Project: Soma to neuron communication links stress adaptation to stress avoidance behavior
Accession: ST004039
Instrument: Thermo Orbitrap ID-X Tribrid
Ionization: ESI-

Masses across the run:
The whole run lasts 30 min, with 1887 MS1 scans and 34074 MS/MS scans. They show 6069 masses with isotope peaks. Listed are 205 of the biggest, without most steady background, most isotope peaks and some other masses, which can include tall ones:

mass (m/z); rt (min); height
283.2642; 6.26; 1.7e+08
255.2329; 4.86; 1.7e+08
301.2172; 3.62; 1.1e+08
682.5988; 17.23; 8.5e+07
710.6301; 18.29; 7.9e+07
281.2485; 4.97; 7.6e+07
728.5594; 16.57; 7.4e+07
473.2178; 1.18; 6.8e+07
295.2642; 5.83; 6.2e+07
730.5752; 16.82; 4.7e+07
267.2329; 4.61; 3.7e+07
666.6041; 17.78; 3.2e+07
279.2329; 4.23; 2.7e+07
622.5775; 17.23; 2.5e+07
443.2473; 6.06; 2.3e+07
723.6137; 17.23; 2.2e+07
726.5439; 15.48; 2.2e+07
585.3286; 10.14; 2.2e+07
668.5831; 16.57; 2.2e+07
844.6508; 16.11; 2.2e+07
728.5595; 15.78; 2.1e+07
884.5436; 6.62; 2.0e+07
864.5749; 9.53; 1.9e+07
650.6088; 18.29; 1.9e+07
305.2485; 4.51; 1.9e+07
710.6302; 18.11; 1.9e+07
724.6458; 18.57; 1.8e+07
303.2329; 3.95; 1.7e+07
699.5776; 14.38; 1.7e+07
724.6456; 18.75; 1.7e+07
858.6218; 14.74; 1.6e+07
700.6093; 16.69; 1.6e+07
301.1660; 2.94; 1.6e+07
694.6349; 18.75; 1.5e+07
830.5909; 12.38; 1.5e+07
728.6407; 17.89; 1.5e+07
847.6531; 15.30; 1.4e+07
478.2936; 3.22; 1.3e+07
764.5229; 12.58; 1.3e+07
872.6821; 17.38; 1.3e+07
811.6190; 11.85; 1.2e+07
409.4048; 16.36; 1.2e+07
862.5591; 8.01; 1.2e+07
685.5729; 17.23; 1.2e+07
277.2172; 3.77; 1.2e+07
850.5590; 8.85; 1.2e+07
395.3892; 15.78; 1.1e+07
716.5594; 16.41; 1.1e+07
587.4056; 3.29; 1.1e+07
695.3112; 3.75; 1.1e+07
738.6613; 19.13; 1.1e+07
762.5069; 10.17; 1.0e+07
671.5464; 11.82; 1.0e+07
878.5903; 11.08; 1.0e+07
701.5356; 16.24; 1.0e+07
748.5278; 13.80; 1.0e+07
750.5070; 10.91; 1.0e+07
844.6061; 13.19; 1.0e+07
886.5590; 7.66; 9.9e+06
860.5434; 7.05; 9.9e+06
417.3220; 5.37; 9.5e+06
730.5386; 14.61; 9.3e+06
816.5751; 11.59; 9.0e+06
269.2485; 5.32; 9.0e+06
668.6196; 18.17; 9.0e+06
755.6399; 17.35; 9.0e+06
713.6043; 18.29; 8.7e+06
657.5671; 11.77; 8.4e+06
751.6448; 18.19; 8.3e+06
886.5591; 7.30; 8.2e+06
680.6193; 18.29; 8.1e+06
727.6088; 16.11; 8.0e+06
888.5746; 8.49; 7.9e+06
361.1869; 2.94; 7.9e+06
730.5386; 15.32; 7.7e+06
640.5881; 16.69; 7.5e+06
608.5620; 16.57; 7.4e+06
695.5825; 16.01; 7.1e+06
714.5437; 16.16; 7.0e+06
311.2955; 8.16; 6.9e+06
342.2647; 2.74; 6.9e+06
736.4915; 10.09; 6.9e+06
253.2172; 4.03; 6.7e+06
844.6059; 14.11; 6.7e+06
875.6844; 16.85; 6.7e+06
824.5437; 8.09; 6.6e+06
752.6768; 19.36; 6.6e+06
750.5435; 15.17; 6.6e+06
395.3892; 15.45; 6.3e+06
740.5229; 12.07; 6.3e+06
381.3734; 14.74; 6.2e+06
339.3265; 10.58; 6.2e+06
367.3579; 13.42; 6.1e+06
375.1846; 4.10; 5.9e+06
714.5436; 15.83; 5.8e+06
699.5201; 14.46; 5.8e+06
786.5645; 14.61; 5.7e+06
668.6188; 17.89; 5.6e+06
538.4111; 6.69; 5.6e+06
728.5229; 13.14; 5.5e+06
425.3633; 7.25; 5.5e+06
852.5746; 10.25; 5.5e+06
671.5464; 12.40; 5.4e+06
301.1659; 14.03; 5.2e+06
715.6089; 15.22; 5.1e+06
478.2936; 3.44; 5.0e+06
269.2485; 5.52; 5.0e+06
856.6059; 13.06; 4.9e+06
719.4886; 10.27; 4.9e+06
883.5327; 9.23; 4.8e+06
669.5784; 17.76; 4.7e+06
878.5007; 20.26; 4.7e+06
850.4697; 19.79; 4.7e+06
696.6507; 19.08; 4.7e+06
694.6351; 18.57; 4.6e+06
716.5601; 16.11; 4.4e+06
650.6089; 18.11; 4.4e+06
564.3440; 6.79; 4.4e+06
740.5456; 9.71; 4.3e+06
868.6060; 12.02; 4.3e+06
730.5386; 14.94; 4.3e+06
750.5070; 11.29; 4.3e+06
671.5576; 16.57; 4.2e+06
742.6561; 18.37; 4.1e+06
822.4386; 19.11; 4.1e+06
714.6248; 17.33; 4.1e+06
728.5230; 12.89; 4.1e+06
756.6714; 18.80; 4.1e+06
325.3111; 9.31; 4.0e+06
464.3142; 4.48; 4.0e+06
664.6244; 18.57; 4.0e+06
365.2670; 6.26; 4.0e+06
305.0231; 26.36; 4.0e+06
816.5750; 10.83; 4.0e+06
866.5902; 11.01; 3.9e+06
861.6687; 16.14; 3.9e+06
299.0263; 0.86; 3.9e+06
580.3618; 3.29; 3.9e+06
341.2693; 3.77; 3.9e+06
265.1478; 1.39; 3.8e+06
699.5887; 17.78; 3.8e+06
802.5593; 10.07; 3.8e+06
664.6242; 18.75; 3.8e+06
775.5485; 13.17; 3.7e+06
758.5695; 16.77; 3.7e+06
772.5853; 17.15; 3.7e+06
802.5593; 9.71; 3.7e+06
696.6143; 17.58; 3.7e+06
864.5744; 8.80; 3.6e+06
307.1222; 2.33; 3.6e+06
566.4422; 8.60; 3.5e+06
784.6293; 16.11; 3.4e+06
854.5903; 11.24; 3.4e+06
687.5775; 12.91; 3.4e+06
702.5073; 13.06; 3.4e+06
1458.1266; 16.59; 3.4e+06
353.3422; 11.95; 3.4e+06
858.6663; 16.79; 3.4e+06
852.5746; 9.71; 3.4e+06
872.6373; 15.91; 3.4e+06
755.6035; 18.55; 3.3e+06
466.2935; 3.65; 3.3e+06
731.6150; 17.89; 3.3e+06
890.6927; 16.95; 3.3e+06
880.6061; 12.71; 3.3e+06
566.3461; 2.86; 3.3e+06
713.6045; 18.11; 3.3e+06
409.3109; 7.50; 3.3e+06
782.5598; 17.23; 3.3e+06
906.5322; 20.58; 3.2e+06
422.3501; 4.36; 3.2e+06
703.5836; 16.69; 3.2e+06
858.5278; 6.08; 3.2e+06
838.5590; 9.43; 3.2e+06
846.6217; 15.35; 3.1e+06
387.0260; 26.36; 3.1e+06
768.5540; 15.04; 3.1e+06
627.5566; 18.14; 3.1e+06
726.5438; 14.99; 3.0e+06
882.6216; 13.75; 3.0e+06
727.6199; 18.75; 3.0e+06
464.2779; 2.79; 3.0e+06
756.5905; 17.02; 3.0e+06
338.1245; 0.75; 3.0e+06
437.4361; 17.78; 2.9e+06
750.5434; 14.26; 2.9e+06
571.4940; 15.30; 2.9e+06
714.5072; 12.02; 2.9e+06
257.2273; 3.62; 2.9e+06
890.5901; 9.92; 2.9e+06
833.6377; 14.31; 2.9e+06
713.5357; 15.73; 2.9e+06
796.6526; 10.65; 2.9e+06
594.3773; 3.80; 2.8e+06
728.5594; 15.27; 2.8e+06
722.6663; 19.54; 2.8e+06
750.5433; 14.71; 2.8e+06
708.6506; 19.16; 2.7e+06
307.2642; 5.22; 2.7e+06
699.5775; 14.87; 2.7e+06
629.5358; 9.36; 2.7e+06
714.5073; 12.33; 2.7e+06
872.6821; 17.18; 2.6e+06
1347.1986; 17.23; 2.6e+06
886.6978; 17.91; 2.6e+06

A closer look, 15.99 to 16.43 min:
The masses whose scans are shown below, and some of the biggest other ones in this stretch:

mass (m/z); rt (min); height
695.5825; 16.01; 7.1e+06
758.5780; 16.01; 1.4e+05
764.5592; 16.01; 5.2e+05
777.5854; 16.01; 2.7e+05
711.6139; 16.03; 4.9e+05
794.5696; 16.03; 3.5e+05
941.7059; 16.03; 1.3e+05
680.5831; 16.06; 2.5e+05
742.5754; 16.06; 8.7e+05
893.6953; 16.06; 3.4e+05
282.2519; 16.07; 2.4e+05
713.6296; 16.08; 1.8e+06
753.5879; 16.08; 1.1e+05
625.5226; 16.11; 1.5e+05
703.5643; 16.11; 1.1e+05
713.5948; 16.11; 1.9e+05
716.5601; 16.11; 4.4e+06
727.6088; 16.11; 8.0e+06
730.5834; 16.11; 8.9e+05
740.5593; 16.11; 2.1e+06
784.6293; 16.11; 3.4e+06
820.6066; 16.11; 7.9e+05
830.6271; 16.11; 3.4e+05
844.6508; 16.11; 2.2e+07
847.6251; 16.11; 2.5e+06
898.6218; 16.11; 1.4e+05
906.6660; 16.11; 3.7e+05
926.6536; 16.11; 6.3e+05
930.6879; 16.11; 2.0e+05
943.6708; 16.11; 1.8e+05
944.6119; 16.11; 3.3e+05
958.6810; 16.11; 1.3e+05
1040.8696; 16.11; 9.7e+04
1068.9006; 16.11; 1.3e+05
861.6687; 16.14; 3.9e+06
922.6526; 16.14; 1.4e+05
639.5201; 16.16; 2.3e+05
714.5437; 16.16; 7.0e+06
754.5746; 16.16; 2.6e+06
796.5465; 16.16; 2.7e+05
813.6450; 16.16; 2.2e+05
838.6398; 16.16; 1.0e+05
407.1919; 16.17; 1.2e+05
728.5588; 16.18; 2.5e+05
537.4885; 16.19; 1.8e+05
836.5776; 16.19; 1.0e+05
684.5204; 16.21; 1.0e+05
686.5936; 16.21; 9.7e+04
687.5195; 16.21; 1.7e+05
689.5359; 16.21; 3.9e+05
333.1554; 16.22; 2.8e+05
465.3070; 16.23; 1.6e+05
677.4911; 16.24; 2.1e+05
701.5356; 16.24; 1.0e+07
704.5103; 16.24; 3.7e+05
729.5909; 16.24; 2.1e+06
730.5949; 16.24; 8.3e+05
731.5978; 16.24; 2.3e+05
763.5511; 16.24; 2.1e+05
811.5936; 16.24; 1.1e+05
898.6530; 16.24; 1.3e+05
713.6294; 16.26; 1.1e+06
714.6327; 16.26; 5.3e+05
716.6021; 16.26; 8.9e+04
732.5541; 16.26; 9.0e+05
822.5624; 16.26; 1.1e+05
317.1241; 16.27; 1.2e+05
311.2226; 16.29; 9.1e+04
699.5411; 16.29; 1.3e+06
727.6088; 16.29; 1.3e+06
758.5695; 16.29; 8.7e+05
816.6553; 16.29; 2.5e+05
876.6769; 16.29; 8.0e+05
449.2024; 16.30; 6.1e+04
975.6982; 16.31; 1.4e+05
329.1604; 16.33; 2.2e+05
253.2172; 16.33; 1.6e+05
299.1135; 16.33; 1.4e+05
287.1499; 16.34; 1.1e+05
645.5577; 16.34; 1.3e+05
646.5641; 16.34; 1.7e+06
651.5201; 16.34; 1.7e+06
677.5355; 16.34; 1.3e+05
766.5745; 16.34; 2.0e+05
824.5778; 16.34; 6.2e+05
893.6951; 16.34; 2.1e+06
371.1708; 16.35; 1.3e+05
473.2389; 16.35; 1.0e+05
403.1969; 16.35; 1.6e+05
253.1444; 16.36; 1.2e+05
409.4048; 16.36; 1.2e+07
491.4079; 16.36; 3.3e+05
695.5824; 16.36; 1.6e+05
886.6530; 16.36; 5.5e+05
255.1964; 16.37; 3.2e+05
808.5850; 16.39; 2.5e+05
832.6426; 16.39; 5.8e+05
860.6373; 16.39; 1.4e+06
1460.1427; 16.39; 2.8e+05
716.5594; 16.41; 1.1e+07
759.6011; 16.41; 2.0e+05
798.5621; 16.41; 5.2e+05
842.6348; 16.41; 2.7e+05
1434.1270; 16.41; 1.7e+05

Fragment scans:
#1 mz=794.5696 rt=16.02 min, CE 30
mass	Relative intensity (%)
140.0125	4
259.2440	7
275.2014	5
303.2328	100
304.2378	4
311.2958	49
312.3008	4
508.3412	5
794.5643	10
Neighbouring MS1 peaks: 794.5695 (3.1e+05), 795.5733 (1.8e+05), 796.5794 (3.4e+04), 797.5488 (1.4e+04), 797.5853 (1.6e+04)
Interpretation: [M-H]- of PE 20:0_20:4, C45H82NO8P (rule-based lipid annotation).
Peaks:
- 794.5643 = C45H81NO8P- (precursor)
- 508.3412 = C25H51NO7P-
- 311.2958 = C20H39O2-
- 303.2328 = C20H31O2-
- 275.2014 = C18H27O2-
- 259.2440 = C19H31-
- 140.0125 = C2H7NO4P-

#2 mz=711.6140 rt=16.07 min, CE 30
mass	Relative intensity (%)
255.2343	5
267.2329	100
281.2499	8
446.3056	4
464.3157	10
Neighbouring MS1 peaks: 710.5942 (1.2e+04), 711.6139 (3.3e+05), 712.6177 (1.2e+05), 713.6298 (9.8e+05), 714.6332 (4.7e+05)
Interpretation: Ranked ion formulas (unconfirmed): C43H83O7-, score 0.48. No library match.

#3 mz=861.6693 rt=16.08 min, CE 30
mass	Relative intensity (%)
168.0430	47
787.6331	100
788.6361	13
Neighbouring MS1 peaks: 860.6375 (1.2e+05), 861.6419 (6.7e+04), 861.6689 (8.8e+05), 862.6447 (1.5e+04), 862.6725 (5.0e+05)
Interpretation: Lipid SM 40:1;O3 (C45H91N2O7P, [M+CH3COO]-); chains and positions are not fixed. Confidence 0.96.
Peaks:
- 787.6331 = C44H88N2O7P- (loss of C3H6O2)
- 168.0430 = C4H11NO4P-

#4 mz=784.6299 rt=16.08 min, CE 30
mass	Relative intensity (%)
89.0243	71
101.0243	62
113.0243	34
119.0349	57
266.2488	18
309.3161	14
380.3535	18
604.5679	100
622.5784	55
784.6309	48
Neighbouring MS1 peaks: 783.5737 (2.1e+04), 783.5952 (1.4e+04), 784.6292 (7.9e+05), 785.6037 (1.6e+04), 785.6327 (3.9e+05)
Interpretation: Lipid HexCer 39:1;O3 (C45H87NO9, [M-H]-); chains and positions are not fixed. Confidence 0.92.
Peaks:
- 784.6309 = C45H86NO9- (precursor)
- 622.5784 = C39H76NO4-
- 604.5679 = C39H74NO3-
- 380.3535 = C24H46NO2-
- 309.3161 = C21H41O-
- 266.2488 = C17H32NO-
- 119.0349 = C4H7O4-
- 113.0243 = C5H5O3-
- 101.0243 = C4H5O3-
- 89.0243 = C3H5O3-

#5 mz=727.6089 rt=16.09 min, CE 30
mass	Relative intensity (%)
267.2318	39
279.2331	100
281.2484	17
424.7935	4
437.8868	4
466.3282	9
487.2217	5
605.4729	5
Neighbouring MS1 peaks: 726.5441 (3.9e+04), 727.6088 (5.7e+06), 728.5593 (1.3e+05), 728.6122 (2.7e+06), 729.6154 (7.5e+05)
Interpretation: Best ion formula, uncertain: C43H83O8-. This ion alone may not settle the call. Confidence 0.71.
Peaks:
- 281.2484 = C18H33O2-
- 279.2331 = C18H31O2-

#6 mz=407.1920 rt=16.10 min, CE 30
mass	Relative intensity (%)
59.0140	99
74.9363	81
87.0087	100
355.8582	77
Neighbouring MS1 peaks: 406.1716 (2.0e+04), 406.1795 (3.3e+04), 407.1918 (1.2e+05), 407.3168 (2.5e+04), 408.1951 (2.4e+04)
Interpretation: The ion is C18H31O10-. Confidence 0.90.
Peaks:
- 87.0087 = C3H3O3-
- 59.0140 = C2H3O2-

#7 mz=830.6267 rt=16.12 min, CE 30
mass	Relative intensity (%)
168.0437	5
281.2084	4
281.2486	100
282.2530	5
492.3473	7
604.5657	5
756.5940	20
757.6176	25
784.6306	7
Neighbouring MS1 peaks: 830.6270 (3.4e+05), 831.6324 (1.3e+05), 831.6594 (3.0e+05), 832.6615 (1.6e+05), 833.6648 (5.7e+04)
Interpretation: The ion is C46H89NO9P-. Confidence 1.00.
Peaks:
- 604.5657 = C39H74NO3-
- 492.3473 = C25H51NO6P-
- 281.2486 = C18H33O2-
- 168.0437 = C4H11NO4P-

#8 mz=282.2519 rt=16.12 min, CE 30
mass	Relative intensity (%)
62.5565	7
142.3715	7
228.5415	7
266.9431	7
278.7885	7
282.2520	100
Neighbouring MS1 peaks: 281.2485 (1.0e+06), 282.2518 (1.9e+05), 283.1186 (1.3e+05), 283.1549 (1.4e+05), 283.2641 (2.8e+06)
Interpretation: Best ion formula, uncertain: C18H33O2-. The selected precursor is its M+1 isotope peak.

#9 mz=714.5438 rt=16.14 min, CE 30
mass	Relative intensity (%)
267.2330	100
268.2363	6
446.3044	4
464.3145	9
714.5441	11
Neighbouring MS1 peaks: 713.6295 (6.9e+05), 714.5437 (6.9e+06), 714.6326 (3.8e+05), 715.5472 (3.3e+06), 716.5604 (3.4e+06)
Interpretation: C40H77NO7P-; most likely C40H78NO7P as [M-H]-. No structure assigned. Confidence 0.99.
Peaks:
- 714.5441 = C40H77NO7P- (precursor)
- 464.3145 = C23H47NO6P-
- 446.3044 = C23H45NO5P-
- 267.2330 = C17H31O2-

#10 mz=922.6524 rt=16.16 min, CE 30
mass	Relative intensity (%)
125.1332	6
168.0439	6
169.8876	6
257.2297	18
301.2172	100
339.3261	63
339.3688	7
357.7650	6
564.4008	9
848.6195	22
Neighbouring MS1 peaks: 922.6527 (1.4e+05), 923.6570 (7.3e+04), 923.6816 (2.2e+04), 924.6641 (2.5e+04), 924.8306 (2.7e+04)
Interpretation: Lipid: PC 20:5_22:0 (C50H90NO8P, [M+CH3COO]-).
Peaks:
- 848.6195 = C49H87NO8P- (loss of C3H6O2)
- 339.3261 = C22H43O2-
- 301.2172 = C20H29O2-
- 168.0439 = C4H11NO4P-
- 125.1332 = C9H17-

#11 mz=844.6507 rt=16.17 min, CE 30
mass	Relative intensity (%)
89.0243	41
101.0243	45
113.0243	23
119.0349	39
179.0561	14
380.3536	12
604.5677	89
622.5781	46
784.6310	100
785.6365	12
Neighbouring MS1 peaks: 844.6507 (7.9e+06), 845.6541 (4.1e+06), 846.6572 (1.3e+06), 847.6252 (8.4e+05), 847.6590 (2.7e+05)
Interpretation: C47H90NO11-; most likely C45H87NO9 as [M+CH3COO]-. No structure assigned. Confidence 0.99.
Peaks:
- 784.6310 = C45H86NO9- (loss of C2H4O2)
- 622.5781 = C39H76NO4-
- 604.5677 = C39H74NO3-
- 380.3536 = C24H46NO2-
- 179.0561 = C6H11O6-
- 119.0349 = C4H7O4-
- 113.0243 = C5H5O3-
- 101.0243 = C4H5O3-
- 89.0243 = C3H5O3-

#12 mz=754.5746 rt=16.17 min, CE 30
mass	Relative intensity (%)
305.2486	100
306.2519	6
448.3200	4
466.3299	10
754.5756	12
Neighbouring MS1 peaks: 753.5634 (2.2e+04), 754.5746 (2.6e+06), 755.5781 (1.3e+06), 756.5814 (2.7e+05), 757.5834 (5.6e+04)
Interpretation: C43H81NO7P-; most likely C43H82NO7P as [M-H]-. No structure assigned. Confidence 0.99.
Peaks:
- 754.5756 = C43H81NO7P- (precursor)
- 466.3299 = C23H49NO6P-
- 448.3200 = C23H47NO5P-
- 305.2486 = C20H33O2-

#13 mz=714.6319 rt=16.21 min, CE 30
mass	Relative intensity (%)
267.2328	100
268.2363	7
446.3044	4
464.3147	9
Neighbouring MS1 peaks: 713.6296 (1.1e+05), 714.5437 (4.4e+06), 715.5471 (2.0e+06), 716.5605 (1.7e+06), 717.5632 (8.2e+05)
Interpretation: Ranked ion formulas (unconfirmed): C46H85NO2P-, score 0.12. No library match. The spectrum may be mixed.

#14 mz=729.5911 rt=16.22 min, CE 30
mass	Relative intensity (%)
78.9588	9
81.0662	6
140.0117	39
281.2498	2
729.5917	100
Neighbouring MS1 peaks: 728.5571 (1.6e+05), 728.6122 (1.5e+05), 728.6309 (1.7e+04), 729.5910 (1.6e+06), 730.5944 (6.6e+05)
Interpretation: Lipid PE-Cer 39:1;O2 (C41H83N2O6P, [M-H]-); chains and positions are not fixed. Confidence 0.96.
Peaks:
- 729.5917 = C41H82N2O6P- (precursor)
- 140.0117 = C2H7NO4P-
- 78.9588 = O3P-

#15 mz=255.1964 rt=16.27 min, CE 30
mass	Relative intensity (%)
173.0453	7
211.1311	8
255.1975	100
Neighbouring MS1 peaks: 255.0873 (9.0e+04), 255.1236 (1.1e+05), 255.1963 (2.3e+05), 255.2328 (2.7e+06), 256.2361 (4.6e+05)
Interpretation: The ion is C15H27O3-. A better scan would help confirm this. The spectrum may be mixed.

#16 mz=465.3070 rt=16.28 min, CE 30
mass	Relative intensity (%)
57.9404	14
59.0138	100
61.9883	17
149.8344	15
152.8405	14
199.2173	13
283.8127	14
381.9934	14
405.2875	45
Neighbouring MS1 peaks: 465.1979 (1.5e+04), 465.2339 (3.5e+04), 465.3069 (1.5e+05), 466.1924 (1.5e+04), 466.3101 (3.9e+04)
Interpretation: Mass differences fit C2H4O2 to 405.2875. Ranked ion formulas (unconfirmed): C24H41N4O5-, score 0.13. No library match.

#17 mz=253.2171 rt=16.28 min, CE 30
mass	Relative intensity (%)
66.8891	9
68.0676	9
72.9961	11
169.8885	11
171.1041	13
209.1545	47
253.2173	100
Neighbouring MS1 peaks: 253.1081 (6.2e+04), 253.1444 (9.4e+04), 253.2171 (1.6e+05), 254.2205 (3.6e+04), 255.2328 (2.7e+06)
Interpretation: Tentatively the lipid FA 16:1 (C16H30O2, [M-H]-). The spectrum may be mixed.

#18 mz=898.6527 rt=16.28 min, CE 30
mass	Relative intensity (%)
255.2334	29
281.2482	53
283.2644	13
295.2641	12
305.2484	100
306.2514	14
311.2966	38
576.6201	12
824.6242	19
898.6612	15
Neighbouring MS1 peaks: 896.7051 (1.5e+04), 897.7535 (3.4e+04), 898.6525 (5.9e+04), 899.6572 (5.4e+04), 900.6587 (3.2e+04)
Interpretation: The ion is C50H93NO10P-. Confidence 0.96.
Peaks:
- 898.6612 = C50H93NO10P- (precursor)
- 305.2484 = C20H33O2-
- 295.2641 = C19H35O2-
- 283.2644 = C18H35O2-
- 281.2482 = C18H33O2-
- 255.2334 = C16H31O2-

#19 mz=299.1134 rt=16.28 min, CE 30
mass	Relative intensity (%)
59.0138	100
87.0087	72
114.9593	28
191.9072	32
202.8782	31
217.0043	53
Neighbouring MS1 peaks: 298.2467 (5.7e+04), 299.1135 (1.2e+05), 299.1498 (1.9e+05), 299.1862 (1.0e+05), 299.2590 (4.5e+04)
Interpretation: Best ion formula, uncertain: C14H19O7-. A better scan would help confirm this. Confidence 0.90. The spectrum may be mixed.
Peaks:
- 87.0087 = C3H3O3-
- 59.0138 = C2H3O2-

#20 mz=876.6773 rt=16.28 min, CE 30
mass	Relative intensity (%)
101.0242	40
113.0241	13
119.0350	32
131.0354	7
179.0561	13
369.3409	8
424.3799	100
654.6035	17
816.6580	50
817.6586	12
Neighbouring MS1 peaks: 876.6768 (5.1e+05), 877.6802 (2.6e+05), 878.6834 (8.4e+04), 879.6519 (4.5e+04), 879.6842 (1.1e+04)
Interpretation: C48H94NO12-; most likely C46H91NO10 as [M+CH3COO]-. No structure assigned. Confidence 0.96.
Peaks:
- 816.6580 = C46H90NO10- (loss of C2H4O2)
- 654.6035 = C40H80NO5-
- 424.3799 = C26H50NO3-
- 179.0561 = C6H11O6-
- 131.0354 = C5H7O4-
- 119.0350 = C4H7O4-
- 113.0241 = C5H5O3-
- 101.0242 = C4H5O3-

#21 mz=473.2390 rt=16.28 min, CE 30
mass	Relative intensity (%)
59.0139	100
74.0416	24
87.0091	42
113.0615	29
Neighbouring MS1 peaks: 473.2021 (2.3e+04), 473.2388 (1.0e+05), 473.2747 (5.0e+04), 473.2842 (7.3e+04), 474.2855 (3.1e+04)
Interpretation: Best ion formula, uncertain: C23H37O10-. This ion alone may not settle the call. Confidence 0.74. The spectrum may be mixed.
Peaks:
- 113.0615 = C6H9O2-
- 87.0091 = C3H3O3-
- 59.0139 = C2H3O2-

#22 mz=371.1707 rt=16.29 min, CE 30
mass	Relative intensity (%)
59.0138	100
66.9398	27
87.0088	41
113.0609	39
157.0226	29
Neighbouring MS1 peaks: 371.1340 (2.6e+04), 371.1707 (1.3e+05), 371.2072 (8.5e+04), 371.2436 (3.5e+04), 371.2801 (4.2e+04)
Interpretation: Best ion formula, uncertain: C18H27O8-. Confidence 0.88. The spectrum may be mixed.
Peaks:
- 113.0609 = C6H9O2-
- 87.0088 = C3H3O3-
- 59.0138 = C2H3O2-

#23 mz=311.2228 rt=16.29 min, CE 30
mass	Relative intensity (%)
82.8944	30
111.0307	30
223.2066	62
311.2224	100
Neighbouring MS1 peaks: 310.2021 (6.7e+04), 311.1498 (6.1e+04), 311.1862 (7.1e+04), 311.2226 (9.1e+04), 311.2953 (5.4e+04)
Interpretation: Best ion formula, uncertain: C18H31O4-. A better scan would help confirm this. Confidence 0.88. The spectrum may be mixed.
Peaks:
- 311.2224 = C18H31O4- (precursor)
- 223.2066 = C15H27O- (loss of C3H4O3)

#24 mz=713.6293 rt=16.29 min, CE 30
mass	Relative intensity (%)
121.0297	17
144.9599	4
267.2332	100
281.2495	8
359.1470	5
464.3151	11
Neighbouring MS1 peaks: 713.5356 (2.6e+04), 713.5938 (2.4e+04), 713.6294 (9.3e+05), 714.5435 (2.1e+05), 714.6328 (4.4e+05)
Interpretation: Ranked ion formulas (unconfirmed): C43H85O7-, score 0.75. If C43H85O7-: fragment formulas: 281.2495 C18H33O2-, 267.2332 C17H31O2-, 121.0297 C7H5O2-. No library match.

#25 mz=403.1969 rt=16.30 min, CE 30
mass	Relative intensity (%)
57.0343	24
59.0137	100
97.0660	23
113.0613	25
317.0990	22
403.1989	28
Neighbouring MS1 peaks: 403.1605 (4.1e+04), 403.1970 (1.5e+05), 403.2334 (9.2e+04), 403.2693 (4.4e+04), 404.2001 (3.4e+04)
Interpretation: Best ion formula, uncertain: C19H31O9-. Confidence 0.90. The spectrum may be mixed.
Peaks:
- 403.1989 = C19H31O9- (precursor)
- 113.0613 = C6H9O2-
- 97.0660 = C6H9O-
- 59.0137 = C2H3O2-
- 57.0343 = C3H5O-

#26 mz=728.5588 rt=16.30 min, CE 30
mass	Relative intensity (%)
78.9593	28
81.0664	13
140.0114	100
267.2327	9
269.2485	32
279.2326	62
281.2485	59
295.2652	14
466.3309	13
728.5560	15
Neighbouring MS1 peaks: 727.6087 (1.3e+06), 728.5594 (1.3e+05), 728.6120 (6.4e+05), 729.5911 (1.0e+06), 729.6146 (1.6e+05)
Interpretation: Tentatively the lipid PE O-36:2 (C41H80NO7P, [M-H]-). Confidence 0.51. The spectrum may be mixed.
Peaks:
- 728.5560 = C41H79NO7P- (precursor)
- 466.3309 = C23H49NO6P-
- 295.2652 = C19H35O2-
- 281.2485 = C18H33O2-
- 279.2326 = C18H31O2-
- 269.2485 = C17H33O2-
- 267.2327 = C17H31O2-
- 140.0114 = C2H7NO4P-
- 78.9593 = O3P-

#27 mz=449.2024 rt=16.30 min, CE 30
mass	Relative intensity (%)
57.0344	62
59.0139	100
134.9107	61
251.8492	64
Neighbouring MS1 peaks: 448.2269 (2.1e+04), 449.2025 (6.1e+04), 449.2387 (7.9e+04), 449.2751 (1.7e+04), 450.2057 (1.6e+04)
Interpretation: Best ion formula, uncertain: C20H33O11-. Confidence 0.67. The spectrum may be mixed.
Peaks:
- 59.0139 = C2H3O2-
- 57.0344 = C3H5O-

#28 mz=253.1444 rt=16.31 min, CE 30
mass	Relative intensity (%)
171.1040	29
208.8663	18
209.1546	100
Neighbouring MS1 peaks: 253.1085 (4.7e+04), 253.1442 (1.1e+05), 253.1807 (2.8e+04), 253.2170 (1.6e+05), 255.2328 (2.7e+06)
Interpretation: C14H21O4-; most likely C14H22O4 as [M-H]-. No structure assigned. Confidence 0.82. The spectrum may be mixed.
Peaks:
- 209.1546 = C13H21O2- (loss of CO2)
Chance of each structure for C14H22O4 [M-H]-:
- 26% C=C1C(=O)OC(CCCCCCCC)C1C(=O)O
- 5% 4-methyl-2-octyl-5-oxo-2H-furan-3-carboxylic acid, CCCCCCCCC1OC(=O)C(C)=C1C(=O)O
- 69% something else

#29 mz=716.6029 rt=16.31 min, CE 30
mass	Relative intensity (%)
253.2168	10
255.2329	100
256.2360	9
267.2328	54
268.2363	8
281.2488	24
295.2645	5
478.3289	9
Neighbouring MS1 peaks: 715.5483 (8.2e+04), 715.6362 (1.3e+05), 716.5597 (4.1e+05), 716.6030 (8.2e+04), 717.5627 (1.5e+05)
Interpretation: Ranked ion formulas (unconfirmed): C41H82NO8-, score 0.88. If right, neutral C39H79NO6, [M+CH3COO]-. If C41H82NO8-: assigned ions: 295.2645 C19H35O2-, 281.2488 C18H33O2-, 267.2328 C17H31O2-, 255.2329 C16H31O2-, 253.2168 C16H29O2-. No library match. The spectrum may be mixed.

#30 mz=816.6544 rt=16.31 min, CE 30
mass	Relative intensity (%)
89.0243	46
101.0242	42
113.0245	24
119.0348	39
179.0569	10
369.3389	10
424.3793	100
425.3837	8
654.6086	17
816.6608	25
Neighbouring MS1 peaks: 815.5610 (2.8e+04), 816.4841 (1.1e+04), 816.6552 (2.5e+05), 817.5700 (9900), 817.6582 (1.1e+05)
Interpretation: Appears at about the same time as scan 20, and together they fit one molecule, C46H91NO10, as [M+CH3COO]- there and [M-H]- here. Lipid HexCer 40:0;O4 (C46H91NO10, [M-H]-); chains and positions are not fixed. Confidence 0.97.
Peaks:
- 816.6608 = C46H90NO10- (precursor)
- 424.3793 = C26H50NO3-
- 179.0569 = C6H11O6-
- 119.0348 = C4H7O4-
- 113.0245 = C5H5O3-
- 101.0242 = C4H5O3-
- 89.0243 = C3H5O3-

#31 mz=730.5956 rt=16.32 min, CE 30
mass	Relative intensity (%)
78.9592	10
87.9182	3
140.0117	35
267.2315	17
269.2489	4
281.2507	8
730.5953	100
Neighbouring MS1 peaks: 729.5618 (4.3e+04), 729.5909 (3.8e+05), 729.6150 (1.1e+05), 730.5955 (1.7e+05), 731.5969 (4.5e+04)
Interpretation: Probably PE-Cer 39:1;O2, C41H83N2O6P, as [M-H]-. The selected precursor is its M+1 isotope peak. Confidence 0.73.

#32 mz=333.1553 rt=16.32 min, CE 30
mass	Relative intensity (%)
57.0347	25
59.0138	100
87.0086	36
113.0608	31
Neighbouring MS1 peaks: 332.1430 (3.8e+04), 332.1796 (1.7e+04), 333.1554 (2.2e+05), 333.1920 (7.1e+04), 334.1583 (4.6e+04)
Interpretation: Best ion formula, uncertain: C15H25O8-. Confidence 0.88.
Peaks:
- 113.0608 = C6H9O2-
- 87.0086 = C3H3O3-
- 59.0138 = C2H3O2-
- 57.0347 = C3H5O-

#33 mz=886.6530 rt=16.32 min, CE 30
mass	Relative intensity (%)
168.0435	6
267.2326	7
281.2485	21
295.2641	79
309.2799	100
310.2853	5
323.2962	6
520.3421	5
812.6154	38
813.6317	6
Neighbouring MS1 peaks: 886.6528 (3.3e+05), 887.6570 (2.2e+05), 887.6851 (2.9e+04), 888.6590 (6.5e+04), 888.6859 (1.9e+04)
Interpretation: Lipid: PC 19:1_20:1 (C47H90NO8P, [M+CH3COO]-).
Peaks:
- 812.6154 = C46H87NO8P- (loss of C3H6O2)
- 520.3421 = C26H51NO7P-
- 323.2962 = C21H39O2-
- 309.2799 = C20H37O2-
- 295.2641 = C19H35O2-
- 281.2485 = C18H33O2-
- 267.2326 = C17H31O2-
- 168.0435 = C4H11NO4P-

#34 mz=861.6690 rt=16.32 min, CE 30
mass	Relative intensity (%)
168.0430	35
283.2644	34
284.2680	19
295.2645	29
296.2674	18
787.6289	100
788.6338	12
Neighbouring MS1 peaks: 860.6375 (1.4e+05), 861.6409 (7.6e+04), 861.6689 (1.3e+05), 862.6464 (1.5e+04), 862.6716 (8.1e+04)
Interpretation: The ion is C47H94N2O9P-. A better scan would help confirm this.

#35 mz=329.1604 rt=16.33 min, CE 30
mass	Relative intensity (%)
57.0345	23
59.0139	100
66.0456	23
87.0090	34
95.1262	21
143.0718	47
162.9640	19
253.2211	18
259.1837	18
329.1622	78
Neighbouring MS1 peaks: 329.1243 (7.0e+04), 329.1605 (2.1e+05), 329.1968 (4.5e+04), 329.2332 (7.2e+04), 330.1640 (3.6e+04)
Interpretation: The ion is C16H25O7-. Confidence 0.93.
Peaks:
- 329.1622 = C16H25O7- (precursor)
- 143.0718 = C7H11O3-
- 87.0090 = C3H3O3-
- 59.0139 = C2H3O2-
- 57.0345 = C3H5O-

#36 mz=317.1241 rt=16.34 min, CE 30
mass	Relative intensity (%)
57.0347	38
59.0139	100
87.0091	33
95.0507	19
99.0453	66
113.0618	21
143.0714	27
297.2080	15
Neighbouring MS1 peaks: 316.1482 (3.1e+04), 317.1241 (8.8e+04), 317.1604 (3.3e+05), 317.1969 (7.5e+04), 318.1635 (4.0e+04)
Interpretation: Best ion formula, uncertain: C14H21O8-. Confidence 0.57. The spectrum may be mixed.
Peaks:
- 143.0714 = C7H11O3-
- 99.0453 = C5H7O2-
- 95.0507 = C6H7O-
- 87.0091 = C3H3O3-
- 59.0139 = C2H3O2-
- 57.0347 = C3H5O-

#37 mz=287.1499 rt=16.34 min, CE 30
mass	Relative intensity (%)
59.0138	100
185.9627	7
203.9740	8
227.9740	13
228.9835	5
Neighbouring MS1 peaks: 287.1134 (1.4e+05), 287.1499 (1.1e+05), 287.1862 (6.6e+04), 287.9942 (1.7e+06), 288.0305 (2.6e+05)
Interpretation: Best ion formula, uncertain: C14H23O6-. Confidence 0.57. The spectrum may be mixed.
Peaks:
- 59.0138 = C2H3O2-

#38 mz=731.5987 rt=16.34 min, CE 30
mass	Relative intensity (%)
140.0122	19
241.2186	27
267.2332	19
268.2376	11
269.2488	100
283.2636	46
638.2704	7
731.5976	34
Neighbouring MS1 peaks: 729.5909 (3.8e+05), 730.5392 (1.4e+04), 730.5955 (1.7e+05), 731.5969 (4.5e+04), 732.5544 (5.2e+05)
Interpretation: Tentatively the lipid PE-Cer 39:1;O2 (C41H83N2O6P, [M-H]-). The selected precursor is its M+2 isotope peak. Confidence 0.67.

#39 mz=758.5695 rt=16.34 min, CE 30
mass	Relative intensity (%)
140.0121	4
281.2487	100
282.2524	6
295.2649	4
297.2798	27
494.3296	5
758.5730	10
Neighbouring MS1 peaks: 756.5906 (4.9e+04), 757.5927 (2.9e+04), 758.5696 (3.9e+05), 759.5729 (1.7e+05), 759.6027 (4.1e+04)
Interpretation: Level 3: PE 18:1_19:0 | C42H82NO8P | [M-H]-. Chain lengths come from the fragments; sn-positions and double-bond positions are open.
Peaks:
- 758.5730 = C42H81NO8P- (precursor)
- 297.2798 = C19H37O2-
- 295.2649 = C19H35O2-
- 281.2487 = C18H33O2-
- 140.0121 = C2H7NO4P-

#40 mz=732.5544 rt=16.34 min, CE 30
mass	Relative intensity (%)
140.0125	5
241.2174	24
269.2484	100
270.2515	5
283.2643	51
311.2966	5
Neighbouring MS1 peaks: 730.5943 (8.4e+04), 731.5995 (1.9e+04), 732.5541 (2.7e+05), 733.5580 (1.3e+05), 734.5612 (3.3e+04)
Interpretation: Level 3: PE 17:0_18:0 | C40H80NO8P | [M-H]-. The spectrum gives chain length, not branching or attachment site.
Peaks:
- 283.2643 = C18H35O2-
- 269.2484 = C17H33O2-
- 241.2174 = C15H29O2-
- 140.0125 = C2H7NO4P-

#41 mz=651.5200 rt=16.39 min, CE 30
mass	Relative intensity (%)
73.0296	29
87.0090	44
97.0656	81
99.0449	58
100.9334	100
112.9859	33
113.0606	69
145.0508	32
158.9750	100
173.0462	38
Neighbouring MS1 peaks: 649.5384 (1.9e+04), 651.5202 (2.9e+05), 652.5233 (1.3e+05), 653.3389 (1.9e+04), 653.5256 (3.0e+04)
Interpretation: Formula: undetermined. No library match.

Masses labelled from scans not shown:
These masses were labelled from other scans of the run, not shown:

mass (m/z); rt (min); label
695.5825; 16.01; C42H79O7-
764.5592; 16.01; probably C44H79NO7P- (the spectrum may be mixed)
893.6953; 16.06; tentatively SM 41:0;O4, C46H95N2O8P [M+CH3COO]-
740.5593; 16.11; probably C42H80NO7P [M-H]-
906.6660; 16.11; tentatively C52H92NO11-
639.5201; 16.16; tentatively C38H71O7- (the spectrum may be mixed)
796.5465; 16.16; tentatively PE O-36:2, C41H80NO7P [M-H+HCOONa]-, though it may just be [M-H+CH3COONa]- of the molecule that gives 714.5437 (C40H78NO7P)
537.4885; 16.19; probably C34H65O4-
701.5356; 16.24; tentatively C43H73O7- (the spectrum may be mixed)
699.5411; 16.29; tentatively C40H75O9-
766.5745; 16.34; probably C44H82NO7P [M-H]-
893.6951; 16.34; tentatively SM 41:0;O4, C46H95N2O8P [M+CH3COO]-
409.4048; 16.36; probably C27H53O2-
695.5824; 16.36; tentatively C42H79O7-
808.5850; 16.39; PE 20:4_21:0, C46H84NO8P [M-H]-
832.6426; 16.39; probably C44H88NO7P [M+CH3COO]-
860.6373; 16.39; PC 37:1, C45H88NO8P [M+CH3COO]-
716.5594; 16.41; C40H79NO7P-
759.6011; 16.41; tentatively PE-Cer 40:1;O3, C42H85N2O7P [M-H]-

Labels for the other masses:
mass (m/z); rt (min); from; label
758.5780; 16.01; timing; probably [M+NO3]- of the molecule that gives 695.5825 (C42H80O7)
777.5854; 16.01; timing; probably [M-H+CH3COONa]- of the molecule that gives 695.5825 (C42H80O7)
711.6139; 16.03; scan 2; unassigned
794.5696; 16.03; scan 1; PE 20:0_20:4, C45H82NO8P [M-H]-
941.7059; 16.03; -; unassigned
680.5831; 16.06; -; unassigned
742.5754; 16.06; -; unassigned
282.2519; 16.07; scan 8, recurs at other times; perhaps an isotope peak of C18H33O2- (perhaps background, or a peak's tail)
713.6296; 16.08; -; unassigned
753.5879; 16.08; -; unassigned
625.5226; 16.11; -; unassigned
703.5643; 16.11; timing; probably [M+Cl]- of the molecule that gives 727.6088 (tentatively C41H80O6)
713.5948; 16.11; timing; probably [M+HCOO]- of the molecule that gives 727.6088 (tentatively C41H80O6)
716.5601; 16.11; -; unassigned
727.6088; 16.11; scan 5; tentatively C43H83O8-, which with 713.5948, 703.5643 and 730.5834 fits [M+CH3COO]- of C41H80O6
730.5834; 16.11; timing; probably [M+NO3]- of the molecule that gives 727.6088 (tentatively C41H80O6)
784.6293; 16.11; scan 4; HexCer 39:1;O3, C45H87NO9 [M-H]-
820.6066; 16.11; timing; probably [M+Cl]- of the molecule that gives 784.6293 (HexCer 39:1;O3)
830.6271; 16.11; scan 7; C46H89NO9P-
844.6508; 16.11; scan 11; probably C45H87NO9 [M+CH3COO]-
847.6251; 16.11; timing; probably [M+NO3]- of the molecule that gives 784.6293 (HexCer 39:1;O3)
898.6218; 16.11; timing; probably [M+CF3COO]- of the molecule that gives 784.6293 (HexCer 39:1;O3)
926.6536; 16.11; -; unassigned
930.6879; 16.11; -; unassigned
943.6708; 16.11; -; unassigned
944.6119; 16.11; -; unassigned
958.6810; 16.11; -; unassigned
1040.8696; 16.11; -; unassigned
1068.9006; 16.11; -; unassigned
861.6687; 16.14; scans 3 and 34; SM 40:1;O3, C45H91N2O7P [M+CH3COO]-
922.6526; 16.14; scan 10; PC 20:5_22:0, C50H90NO8P [M+CH3COO]-
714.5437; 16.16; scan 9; probably C40H78NO7P [M-H]-
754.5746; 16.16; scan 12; probably C43H82NO7P [M-H]-
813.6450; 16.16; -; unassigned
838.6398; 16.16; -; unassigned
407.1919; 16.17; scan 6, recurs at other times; C18H31O10- (perhaps background, or a peak's tail)
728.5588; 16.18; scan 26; tentatively PE O-36:2, C41H80NO7P [M-H]- (the spectrum may be mixed)
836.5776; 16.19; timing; probably [M-H+CH3COONa]- of the molecule that gives 754.5746 (C43H82NO7P)
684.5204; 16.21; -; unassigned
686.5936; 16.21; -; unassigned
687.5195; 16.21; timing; probably [M+HCOO]- of the molecule that gives 701.5356 (tentatively C41H70O5)
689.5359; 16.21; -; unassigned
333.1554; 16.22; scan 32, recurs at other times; tentatively C15H25O8- (perhaps background, or a peak's tail)
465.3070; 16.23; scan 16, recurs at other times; unassigned (perhaps background, or a peak's tail)
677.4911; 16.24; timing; probably [M+Cl]- of the molecule that gives 701.5356 (tentatively C41H70O5)
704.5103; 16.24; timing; probably [M+NO3]- of the molecule that gives 701.5356 (tentatively C41H70O5)
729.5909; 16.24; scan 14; PE-Cer 39:1;O2, C41H83N2O6P [M-H]-
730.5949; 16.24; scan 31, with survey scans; probably an isotope peak of 729.5909
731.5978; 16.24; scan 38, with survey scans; probably an isotope peak of 729.5909
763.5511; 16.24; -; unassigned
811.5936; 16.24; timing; probably [M-H+CH3COONa]- of the molecule that gives 729.5909 (PE-Cer 39:1;O2)
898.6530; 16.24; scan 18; C50H93NO10P-
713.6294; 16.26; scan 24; unassigned
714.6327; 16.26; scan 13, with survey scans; probably an isotope peak of 713.6294
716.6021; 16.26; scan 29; unassigned
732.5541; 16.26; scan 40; PE 17:0_18:0, C40H80NO8P [M-H]-
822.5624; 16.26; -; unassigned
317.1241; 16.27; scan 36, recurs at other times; tentatively C14H21O8- (the spectrum may be mixed) (perhaps background, or a peak's tail)
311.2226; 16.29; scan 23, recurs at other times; tentatively C18H31O4- (the spectrum may be mixed) (perhaps background, or a peak's tail)
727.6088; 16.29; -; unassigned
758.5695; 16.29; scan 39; PE 18:1_19:0, C42H82NO8P [M-H]-
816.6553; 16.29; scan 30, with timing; probably [M-H]- of the molecule that gives 876.6769 (C46H91NO10)
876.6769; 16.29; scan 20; probably C46H91NO10 [M+CH3COO]-
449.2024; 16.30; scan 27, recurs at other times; tentatively C20H33O11- (the spectrum may be mixed) (perhaps background, or a peak's tail)
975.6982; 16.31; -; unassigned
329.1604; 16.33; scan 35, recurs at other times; C16H25O7- (perhaps background, or a peak's tail)
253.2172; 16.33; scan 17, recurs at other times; tentatively FA 16:1, C16H30O2 [M-H]- (the spectrum may be mixed) (perhaps background, or a peak's tail)
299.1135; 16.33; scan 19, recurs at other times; tentatively C14H19O7- (the spectrum may be mixed) (perhaps background, or a peak's tail)
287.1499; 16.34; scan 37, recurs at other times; tentatively C14H23O6- (the spectrum may be mixed) (perhaps background, or a peak's tail)
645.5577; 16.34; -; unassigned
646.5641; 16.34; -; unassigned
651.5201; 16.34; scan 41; unassigned
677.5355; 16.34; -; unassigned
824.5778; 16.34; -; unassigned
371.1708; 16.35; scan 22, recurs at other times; tentatively C18H27O8- (the spectrum may be mixed) (perhaps background, or a peak's tail)
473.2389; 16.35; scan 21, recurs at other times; tentatively C23H37O10- (the spectrum may be mixed) (perhaps background, or a peak's tail)
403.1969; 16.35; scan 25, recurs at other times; tentatively C19H31O9- (the spectrum may be mixed) (perhaps background, or a peak's tail)
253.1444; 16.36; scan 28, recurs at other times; probably C14H22O4 [M-H]- (the spectrum may be mixed) (perhaps background, or a peak's tail)
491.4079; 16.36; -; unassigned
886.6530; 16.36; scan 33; PC 19:1_20:1, C47H90NO8P [M+CH3COO]-
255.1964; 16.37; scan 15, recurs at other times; probably C15H27O3- (the spectrum may be mixed) (perhaps background, or a peak's tail)
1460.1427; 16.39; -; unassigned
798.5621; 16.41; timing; probably [M-H+CH3COONa]- of the molecule that gives 716.5594 (C40H80NO7P)
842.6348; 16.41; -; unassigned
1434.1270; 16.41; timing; probably [2M-H]- of the molecule that gives 716.5594 (C40H80NO7P)

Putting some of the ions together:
- At 16.01 min, 3 masses probably come from one molecule, C42H80O7: 695.5825 [M-H]-, 758.5780 [M+NO3]- and 777.5854 [M-H+CH3COONa]-.
- At 16.11 min, 4 masses probably come from one molecule, HexCer 39:1;O3 (C45H87NO9): 784.6293 [M-H]-, 820.6066 [M+Cl]-, 847.6251 [M+NO3]- and 898.6218 [M+CF3COO]-.
- At 16.11 min, 4 masses probably come from one molecule, C41H80O6: 727.6088 [M+CH3COO]-, 713.5948 [M+HCOO]-, 703.5643 [M+Cl]- and 730.5834 [M+NO3]-.
- At 16.16 min, 2 masses probably come from one molecule, C43H82NO7P: 754.5746 [M-H]- and 836.5776 [M-H+CH3COONa]-.
- At 16.24 min, 2 masses probably come from one molecule, PE-Cer 39:1;O2 (C41H83N2O6P): 729.5909 [M-H]- and 811.5936 [M-H+CH3COONa]-.
- At 16.24 min, 4 masses probably come from one molecule, C41H70O5: 701.5356 [M+CH3COO]-, 687.5195 [M+HCOO]-, 677.4911 [M+Cl]- and 704.5103 [M+NO3]-.
- At 16.29 min, 2 masses probably come from one molecule, C46H91NO10: 876.6769 [M+CH3COO]- and 816.6553 [M-H]-.
- At 16.41 min, 3 masses probably come from one molecule, C40H80NO7P: 716.5594 [M-H]-, 798.5621 [M-H+CH3COONa]- and 1434.1270 [2M-H]-.